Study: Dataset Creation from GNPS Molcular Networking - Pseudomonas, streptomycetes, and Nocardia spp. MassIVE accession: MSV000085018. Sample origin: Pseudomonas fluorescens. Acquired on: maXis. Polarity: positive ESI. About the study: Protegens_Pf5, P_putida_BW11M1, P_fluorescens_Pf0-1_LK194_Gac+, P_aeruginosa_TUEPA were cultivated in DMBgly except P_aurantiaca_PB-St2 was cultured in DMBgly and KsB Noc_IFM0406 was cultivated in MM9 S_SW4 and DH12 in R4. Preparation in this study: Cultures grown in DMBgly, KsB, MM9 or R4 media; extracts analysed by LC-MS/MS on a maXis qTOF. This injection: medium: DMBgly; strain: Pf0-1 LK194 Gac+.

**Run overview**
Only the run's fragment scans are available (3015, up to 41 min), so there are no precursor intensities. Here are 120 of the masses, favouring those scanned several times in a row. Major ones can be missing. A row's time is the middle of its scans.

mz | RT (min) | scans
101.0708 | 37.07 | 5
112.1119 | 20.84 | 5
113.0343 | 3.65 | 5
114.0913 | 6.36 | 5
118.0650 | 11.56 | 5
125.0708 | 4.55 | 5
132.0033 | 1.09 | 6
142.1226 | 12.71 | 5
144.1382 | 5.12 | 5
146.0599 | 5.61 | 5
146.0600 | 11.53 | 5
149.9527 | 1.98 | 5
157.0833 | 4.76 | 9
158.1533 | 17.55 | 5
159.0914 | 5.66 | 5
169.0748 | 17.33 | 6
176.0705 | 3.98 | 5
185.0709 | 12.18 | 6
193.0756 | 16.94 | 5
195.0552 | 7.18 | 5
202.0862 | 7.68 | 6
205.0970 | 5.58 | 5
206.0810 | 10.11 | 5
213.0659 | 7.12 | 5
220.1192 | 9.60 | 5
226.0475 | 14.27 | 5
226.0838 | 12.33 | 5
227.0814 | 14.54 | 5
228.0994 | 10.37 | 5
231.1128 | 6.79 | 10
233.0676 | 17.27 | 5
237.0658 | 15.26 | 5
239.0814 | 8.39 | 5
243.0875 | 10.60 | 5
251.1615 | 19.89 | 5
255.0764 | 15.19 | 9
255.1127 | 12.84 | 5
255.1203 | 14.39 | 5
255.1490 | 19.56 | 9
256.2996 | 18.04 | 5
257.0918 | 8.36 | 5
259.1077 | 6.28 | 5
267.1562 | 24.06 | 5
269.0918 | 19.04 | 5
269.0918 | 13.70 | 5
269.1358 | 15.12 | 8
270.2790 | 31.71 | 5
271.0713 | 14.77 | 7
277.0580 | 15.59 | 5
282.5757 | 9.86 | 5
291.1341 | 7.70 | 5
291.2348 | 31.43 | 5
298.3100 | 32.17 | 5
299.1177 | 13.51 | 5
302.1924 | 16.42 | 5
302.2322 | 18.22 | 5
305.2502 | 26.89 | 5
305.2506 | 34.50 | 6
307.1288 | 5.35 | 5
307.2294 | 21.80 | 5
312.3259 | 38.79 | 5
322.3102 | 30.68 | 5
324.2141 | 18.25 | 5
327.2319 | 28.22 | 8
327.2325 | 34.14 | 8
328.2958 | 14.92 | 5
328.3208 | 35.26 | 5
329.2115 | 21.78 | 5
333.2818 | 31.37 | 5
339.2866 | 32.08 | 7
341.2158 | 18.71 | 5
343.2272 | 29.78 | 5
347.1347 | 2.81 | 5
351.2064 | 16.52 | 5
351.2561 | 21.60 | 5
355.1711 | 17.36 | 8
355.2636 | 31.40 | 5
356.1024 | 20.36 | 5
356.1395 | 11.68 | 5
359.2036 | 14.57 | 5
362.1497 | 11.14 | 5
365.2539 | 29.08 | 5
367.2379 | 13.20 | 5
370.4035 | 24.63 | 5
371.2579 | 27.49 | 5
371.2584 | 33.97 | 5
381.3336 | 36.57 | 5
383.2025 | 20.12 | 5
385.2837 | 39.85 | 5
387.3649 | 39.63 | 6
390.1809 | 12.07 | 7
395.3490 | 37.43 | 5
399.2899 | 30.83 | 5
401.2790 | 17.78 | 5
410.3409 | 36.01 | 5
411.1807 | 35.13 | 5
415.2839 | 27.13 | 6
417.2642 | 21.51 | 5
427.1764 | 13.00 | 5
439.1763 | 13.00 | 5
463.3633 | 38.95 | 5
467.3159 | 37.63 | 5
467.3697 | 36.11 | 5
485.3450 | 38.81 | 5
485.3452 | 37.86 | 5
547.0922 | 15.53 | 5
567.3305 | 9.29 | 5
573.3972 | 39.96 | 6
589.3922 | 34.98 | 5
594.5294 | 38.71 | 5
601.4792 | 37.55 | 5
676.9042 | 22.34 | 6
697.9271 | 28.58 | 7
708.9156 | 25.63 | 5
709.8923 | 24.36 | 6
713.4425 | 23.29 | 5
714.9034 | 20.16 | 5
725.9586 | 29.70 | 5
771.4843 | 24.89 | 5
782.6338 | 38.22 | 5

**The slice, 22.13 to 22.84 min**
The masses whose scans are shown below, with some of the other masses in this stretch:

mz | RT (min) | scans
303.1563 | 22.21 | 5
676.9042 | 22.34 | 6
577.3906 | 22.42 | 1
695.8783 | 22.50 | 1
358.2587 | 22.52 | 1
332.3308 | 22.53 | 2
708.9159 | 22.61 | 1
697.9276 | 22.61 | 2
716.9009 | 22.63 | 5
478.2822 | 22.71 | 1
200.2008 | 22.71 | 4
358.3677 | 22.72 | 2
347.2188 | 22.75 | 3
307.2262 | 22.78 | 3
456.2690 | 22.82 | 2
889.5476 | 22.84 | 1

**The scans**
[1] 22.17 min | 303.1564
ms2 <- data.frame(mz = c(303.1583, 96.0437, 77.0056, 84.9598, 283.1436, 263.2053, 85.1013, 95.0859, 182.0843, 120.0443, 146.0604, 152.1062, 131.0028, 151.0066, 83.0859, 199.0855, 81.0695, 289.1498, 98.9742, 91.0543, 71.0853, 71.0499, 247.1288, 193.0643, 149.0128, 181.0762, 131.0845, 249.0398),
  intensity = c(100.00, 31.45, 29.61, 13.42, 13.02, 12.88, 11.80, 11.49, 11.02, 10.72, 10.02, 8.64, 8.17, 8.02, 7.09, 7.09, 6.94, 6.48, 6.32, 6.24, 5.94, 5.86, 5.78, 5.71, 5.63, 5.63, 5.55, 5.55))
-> Low-mass fragments fit 95.0859 C7H11+, 91.0543 C7H7+, 85.1013 C6H13+, 83.0859 C6H11+, 81.0695 C6H9+, 71.0853 C5H11+, 71.0499 C4H7O+. Formula: undetermined. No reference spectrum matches.

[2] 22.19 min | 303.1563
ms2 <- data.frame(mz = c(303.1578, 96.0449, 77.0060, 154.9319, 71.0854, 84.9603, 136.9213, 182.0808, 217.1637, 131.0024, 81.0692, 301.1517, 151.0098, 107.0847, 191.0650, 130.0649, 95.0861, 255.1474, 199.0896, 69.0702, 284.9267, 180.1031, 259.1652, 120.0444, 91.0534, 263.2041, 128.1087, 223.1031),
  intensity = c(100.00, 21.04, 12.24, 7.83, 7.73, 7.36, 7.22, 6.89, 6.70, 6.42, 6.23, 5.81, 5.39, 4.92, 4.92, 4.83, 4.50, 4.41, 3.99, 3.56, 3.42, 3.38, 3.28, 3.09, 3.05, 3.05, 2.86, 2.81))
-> Ion formula probably C16H24NaO4+. This scan alone may not settle the call.

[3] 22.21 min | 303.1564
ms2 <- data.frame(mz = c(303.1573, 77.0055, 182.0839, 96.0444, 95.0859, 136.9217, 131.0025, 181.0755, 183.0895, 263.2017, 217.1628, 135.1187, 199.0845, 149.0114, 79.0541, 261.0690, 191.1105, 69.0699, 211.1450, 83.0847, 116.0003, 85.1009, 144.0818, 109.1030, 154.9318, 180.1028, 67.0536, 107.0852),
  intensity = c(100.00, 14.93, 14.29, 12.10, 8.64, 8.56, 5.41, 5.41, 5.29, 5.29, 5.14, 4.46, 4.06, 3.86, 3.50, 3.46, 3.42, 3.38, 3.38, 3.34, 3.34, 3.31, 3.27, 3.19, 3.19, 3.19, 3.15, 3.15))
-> Low-mass fragments fit 107.0852 C8H11+, 95.0859 C7H11+, 85.1009 C6H13+, 79.0541 C6H7+, 69.0699 C5H9+, 67.0536 C5H7+. Formula: undetermined. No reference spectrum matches.

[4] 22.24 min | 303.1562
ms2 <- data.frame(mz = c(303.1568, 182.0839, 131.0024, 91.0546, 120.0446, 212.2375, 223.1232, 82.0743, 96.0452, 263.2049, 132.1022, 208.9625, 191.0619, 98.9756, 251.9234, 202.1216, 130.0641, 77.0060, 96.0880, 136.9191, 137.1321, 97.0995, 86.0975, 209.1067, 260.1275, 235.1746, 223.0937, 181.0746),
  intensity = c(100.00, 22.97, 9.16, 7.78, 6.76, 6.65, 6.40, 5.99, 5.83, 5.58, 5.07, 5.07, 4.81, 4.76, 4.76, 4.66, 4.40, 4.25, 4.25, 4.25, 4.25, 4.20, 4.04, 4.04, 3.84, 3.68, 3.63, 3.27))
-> Low-mass fragments fit 137.1321 C10H17+, 132.1022 C6H14NO2+, 96.0452 C5H6NO+, 91.0546 C7H7+. Formula: undetermined. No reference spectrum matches.

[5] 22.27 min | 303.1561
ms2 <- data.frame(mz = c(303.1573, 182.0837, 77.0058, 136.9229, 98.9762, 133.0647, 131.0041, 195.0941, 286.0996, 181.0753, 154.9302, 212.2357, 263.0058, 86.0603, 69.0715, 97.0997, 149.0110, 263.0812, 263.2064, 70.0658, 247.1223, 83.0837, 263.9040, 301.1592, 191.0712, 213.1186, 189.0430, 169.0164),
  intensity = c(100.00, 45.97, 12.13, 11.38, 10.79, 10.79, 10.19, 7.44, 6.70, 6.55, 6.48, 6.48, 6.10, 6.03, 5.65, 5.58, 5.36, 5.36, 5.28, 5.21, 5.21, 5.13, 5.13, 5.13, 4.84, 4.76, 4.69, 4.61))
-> Low-mass fragments fit 86.0603 C4H8NO+, 70.0658 C4H8N+. Formula: undetermined. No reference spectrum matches.

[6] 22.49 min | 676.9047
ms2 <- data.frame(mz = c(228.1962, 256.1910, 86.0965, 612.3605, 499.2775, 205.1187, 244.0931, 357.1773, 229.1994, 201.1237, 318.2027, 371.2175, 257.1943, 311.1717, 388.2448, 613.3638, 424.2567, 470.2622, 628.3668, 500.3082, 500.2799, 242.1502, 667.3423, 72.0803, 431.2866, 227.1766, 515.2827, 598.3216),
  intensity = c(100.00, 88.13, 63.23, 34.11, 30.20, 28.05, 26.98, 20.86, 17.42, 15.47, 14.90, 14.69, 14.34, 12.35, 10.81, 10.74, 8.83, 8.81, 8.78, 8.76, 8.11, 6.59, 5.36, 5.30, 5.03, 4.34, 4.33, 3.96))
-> Low-mass fragments fit 86.0965 C5H12N+, 72.0803 C4H10N+. Formula: undetermined. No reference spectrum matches.

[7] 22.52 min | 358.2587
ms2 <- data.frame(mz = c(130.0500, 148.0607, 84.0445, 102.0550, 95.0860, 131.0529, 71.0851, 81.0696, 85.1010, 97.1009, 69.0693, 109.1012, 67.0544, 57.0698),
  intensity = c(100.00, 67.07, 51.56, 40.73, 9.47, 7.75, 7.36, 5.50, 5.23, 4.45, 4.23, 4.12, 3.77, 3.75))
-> [M+H]+ of C19H35NO5; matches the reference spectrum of CCCCCCCCCCCCCC(=O)NC(CCC(=O)O)C(=O)O. Branching and double-bond position are not determined by this spectrum.
Peak assignments:
148.0607 C5H10NO4+
130.0500 C5H8NO3+
109.1012 C8H13+
102.0550 C4H8NO2+
97.1009 C7H13+
95.0860 C7H11+
85.1010 C6H13+
84.0445 C4H6NO+
81.0696 C6H9+

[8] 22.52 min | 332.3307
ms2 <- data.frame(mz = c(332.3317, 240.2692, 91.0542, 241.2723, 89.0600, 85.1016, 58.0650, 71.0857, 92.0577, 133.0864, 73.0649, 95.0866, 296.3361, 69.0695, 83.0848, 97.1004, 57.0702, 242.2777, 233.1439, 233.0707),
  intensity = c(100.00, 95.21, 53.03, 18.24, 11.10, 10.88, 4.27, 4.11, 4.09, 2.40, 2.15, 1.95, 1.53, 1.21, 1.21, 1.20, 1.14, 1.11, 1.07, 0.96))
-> Benzyl-dimethyl-tetradecylammonium, CCCCCCCCCCCCCC[N+](C)(C)Cc1ccccc1 or a close isomer (C23H42N, [M]+). Class: Benzene and substituted derivatives.
Peak assignments:
332.3317 C23H42N+ precursor
240.2692 C16H34N+ loss of C7H8
91.0542 C7H7+
85.1016 C6H13+
71.0857 C5H11+
58.0650 C3H8N+

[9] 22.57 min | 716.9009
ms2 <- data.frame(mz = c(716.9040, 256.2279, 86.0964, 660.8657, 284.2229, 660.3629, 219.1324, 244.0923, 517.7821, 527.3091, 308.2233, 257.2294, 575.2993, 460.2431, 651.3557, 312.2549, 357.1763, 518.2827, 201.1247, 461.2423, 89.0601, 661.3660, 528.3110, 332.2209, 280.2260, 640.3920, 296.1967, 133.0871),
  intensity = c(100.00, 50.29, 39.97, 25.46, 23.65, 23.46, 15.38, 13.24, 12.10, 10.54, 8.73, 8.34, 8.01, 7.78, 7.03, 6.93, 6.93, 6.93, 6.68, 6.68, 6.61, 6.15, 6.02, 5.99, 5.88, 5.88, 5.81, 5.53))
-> Low-mass fragments fit 89.0601 C4H9O2+, 86.0964 C5H12N+. Formula: undetermined. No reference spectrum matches.

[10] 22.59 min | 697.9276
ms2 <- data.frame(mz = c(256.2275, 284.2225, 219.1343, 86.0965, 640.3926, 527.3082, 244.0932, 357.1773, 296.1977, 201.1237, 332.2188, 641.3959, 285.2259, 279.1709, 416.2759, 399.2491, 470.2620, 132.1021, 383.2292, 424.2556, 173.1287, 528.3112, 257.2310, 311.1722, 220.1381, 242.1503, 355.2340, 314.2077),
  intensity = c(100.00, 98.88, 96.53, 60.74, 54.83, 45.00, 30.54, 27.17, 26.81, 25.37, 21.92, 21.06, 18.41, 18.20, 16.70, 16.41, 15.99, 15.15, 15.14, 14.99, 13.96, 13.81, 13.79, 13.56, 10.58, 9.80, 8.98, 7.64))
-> Low-mass fragments fit 132.1021 C6H14NO2+, 86.0965 C5H12N+. Formula: undetermined. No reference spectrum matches.

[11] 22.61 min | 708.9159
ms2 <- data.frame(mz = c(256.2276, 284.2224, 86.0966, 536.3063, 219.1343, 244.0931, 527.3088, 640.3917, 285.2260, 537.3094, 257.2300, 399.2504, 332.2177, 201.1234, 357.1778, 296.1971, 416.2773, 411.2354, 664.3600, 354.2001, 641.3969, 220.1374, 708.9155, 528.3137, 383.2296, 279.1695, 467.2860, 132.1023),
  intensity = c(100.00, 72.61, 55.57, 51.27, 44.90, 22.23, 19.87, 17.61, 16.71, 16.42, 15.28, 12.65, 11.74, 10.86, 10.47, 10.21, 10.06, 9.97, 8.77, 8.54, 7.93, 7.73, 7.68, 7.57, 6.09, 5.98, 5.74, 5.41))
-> Low-mass fragments fit 132.1023 C6H14NO2+, 86.0966 C5H12N+. Formula: undetermined. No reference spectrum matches.

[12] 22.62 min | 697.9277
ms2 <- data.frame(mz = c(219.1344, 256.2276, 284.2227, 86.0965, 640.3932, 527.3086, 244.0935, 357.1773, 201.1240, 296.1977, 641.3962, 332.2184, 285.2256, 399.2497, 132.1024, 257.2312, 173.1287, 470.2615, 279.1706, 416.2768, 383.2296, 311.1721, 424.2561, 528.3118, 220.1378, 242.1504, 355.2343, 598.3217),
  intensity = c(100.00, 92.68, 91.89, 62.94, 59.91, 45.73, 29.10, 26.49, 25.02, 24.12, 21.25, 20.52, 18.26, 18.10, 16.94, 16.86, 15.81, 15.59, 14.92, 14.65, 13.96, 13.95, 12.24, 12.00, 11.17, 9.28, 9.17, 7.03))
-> Low-mass fragments fit 132.1024 C6H14NO2+, 86.0965 C5H12N+. Formula: undetermined. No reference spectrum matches.

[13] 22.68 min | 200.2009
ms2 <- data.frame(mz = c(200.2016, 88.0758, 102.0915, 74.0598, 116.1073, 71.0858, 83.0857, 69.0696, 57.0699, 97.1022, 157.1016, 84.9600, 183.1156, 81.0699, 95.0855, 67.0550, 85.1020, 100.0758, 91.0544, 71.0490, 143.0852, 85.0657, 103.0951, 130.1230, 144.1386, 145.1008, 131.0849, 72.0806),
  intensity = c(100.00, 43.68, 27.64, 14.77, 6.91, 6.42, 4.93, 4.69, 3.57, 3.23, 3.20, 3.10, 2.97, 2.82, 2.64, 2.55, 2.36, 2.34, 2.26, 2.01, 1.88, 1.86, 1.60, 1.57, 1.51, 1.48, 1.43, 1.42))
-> [M+H]+ of C12H25NO; probably Dodecanamide, CCCCCCCCCCCC(N)=O or a near isomer. Class: Fatty Acyls.
Peak assignments:
200.2016 C12H26NO+ precursor
116.1073 C6H14NO+ loss of C6H12
102.0915 C5H12NO+ loss of C7H14
100.0758 C5H10NO+
97.1022 C7H13+
95.0855 C7H11+
88.0758 C4H10NO+
85.1020 C6H13+
85.0657 C5H9O+
83.0857 C6H11+
81.0699 C6H9+
74.0598 C3H8NO+
71.0858 C5H11+
71.0490 C4H7O+
69.0696 C5H9+
67.0550 C5H7+
57.0699 C4H9+

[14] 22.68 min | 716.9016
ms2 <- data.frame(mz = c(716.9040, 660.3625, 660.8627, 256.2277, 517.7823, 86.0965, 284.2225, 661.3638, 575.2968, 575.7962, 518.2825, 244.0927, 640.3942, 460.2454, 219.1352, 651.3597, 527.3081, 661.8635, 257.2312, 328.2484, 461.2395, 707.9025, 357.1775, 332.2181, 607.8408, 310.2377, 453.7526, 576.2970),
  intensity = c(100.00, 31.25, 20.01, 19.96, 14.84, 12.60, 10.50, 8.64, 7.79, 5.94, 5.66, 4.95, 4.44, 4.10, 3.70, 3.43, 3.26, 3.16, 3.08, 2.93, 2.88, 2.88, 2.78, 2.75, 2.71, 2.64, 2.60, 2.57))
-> Low-mass fragments fit 86.0965 C5H12N+. Formula: undetermined. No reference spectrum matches.

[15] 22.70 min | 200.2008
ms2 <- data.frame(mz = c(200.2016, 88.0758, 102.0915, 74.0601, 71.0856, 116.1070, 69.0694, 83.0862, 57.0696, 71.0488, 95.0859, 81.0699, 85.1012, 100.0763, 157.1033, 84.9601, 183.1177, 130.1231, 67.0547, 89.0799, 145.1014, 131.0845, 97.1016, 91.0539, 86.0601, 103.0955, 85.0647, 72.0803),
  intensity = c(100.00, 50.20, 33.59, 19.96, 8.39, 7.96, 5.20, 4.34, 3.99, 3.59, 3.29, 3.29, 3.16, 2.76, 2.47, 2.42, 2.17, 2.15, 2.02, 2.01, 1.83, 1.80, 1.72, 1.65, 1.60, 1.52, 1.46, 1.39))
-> [M+H]+ of C12H25NO; probably Dodecanamide, CCCCCCCCCCCC(N)=O or a near isomer. Class: Fatty Acyls.
Peak assignments:
200.2016 C12H26NO+ precursor
130.1231 C7H16NO+ loss of C5H10
116.1070 C6H14NO+ loss of C6H12
102.0915 C5H12NO+ loss of C7H14
100.0763 C5H10NO+
95.0859 C7H11+
88.0758 C4H10NO+
85.1012 C6H13+
83.0862 C6H11+
81.0699 C6H9+
74.0601 C3H8NO+
71.0856 C5H11+
71.0488 C4H7O+
69.0694 C5H9+
67.0547 C5H7+
57.0696 C4H9+

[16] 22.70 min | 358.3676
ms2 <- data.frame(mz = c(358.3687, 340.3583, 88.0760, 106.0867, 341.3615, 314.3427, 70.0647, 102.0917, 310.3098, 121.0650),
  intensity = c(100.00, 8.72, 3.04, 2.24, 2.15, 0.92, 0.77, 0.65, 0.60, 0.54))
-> The ion is C22H48NO2+.
Peak assignments:
358.3687 C22H48NO2+ precursor
340.3583 C22H46NO+ loss of H2O
314.3427 C20H44NO+ loss of C2H4O
310.3098 C20H40NO+

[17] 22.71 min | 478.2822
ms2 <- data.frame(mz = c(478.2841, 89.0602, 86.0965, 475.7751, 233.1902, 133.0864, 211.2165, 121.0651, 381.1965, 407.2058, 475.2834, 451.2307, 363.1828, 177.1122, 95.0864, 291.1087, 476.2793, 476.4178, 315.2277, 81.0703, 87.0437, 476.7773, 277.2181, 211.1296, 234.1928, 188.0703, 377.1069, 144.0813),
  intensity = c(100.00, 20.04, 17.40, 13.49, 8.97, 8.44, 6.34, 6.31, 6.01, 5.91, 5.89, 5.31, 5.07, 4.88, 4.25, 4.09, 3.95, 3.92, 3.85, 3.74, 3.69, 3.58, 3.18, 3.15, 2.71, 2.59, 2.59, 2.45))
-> Low-mass fragments fit 144.0813 C10H10N+, 133.0864 C6H13O3+, 121.0651 C8H9O+, 95.0864 C7H11+, 89.0602 C4H9O2+, 87.0437 C4H7O2+, 86.0965 C5H12N+, 81.0703 C6H9+. Formula: undetermined. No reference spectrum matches.

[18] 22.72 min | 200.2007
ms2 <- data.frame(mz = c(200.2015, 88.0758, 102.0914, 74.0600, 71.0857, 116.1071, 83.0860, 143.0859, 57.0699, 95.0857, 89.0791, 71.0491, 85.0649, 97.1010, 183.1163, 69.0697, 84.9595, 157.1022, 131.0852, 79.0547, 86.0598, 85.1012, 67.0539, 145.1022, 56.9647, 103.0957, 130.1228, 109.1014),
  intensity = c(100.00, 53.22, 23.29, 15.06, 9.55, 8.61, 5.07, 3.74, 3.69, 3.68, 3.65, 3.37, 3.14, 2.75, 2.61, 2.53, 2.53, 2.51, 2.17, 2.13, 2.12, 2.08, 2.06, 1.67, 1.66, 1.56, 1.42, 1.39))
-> [M+H]+ of C12H25NO; probably Dodecanamide, CCCCCCCCCCCC(N)=O or a near isomer. Class: Fatty Acyls.
Peak assignments:
200.2015 C12H26NO+ precursor
116.1071 C6H14NO+ loss of C6H12
102.0914 C5H12NO+ loss of C7H14
97.1010 C7H13+
95.0857 C7H11+
88.0758 C4H10NO+
85.0649 C5H9O+
83.0860 C6H11+
79.0547 C6H7+
74.0600 C3H8NO+
71.0857 C5H11+
71.0491 C4H7O+
69.0697 C5H9+
57.0699 C4H9+

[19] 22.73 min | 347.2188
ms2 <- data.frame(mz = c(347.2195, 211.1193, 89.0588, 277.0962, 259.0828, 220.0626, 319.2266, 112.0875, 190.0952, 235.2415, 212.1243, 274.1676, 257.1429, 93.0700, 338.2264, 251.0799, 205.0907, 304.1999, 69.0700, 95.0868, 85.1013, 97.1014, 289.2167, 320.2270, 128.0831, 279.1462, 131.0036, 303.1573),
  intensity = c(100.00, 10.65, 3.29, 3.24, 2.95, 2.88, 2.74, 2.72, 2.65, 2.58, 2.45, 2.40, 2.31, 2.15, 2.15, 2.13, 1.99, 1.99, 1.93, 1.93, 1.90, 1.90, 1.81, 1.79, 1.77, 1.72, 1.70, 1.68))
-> The ion is C19H32NaO4+. Another ion of the same compound would help confirm this.

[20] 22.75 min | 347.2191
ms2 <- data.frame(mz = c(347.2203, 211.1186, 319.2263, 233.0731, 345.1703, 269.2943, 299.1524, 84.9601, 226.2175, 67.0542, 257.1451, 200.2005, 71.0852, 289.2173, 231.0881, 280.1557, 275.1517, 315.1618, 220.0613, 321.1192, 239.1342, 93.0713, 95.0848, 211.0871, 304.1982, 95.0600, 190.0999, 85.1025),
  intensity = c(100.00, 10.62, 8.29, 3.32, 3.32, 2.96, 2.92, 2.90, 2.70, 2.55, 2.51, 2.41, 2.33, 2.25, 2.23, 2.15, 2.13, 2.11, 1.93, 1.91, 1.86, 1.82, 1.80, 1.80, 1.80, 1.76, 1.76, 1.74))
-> The ion is C19H32NaO4+. Another ion of the same compound would help confirm this.

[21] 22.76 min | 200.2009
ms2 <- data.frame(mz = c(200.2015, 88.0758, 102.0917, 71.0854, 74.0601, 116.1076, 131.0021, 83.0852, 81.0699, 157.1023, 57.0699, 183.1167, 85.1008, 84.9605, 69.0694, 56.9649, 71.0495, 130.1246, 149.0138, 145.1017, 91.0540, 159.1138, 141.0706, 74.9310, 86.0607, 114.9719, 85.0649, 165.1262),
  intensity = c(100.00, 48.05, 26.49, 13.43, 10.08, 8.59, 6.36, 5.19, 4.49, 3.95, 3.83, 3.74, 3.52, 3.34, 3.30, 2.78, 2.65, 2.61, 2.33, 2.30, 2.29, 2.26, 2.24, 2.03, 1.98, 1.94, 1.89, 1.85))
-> [M+H]+ of C12H25NO; probably Dodecanamide, CCCCCCCCCCCC(N)=O or a near isomer. Class: Fatty Acyls.
Peak assignments:
200.2015 C12H26NO+ precursor
116.1076 C6H14NO+ loss of C6H12
102.0917 C5H12NO+ loss of C7H14
88.0758 C4H10NO+
86.0607 C4H8NO+
85.1008 C6H13+
83.0852 C6H11+
81.0699 C6H9+
74.0601 C3H8NO+
71.0854 C5H11+
71.0495 C4H7O+
69.0694 C5H9+
57.0699 C4H9+

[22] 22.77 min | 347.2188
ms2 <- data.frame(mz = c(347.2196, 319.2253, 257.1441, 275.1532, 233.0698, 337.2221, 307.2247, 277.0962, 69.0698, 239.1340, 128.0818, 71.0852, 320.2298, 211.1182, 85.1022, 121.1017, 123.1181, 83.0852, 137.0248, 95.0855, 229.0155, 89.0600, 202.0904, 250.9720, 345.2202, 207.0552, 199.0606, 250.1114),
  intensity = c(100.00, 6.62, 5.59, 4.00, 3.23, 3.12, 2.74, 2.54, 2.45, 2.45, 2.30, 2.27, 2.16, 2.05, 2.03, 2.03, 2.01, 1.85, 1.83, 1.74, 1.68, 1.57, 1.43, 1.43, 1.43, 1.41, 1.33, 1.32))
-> The ion is C19H32NaO4+. Another ion of the same compound would help confirm this.

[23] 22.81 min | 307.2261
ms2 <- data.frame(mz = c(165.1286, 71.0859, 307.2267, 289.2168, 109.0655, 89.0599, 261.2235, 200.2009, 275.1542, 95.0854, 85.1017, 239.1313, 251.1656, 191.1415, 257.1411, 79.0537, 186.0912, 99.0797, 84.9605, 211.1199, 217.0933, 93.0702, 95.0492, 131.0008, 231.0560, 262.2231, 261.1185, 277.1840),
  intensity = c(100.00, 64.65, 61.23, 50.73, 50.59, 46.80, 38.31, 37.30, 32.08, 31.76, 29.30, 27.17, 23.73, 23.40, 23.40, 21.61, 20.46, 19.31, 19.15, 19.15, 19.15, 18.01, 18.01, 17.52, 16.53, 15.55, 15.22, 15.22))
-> The ion is C19H31O3+.
Ranked candidates for C19H30O3 [M+H]+:
Oxandrolone, CC12COC(=O)CC1CCC1C2CCC2(C)C1CCC2(C)O (0.34)
other (0.66)
Peak assignments:
307.2267 C19H31O3+ precursor
289.2168 C19H29O2+ loss of H2O
251.1656 C15H23O3+ loss of C4H8
165.1286 C11H17O+
109.0655 C7H9O+
99.0797 C6H11O+
95.0854 C7H11+
95.0492 C6H7O+
93.0702 C7H9+
85.1017 C6H13+
79.0537 C6H7+
71.0859 C5H11+

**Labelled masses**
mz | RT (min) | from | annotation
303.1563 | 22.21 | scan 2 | tentatively C16H24NaO4+
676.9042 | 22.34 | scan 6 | no label
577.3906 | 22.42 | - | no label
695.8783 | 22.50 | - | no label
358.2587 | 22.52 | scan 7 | putatively CCCCCCCCCCCCCC(=O)NC(CCC(=O)O)C(=O)O or an isomer, C19H35NO5 [M+H]+
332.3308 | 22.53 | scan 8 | Benzyl-dimethyl-tetradecylammonium or an isomer, C23H42N [M]+, usually a lab contaminant
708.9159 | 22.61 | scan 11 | no label
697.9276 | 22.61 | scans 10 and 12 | no label
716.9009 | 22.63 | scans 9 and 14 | no label
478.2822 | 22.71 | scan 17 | no label
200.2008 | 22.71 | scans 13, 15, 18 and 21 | likely Dodecanamide or an isomer, C12H25NO [M+H]+, usually a lab contaminant
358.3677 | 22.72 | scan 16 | C22H48NO2+
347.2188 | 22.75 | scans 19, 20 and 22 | probably C19H32NaO4+
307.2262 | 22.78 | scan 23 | C19H31O3+
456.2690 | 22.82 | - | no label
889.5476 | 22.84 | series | likely an ethoxylated polymer, one of a series with steps of C2H4O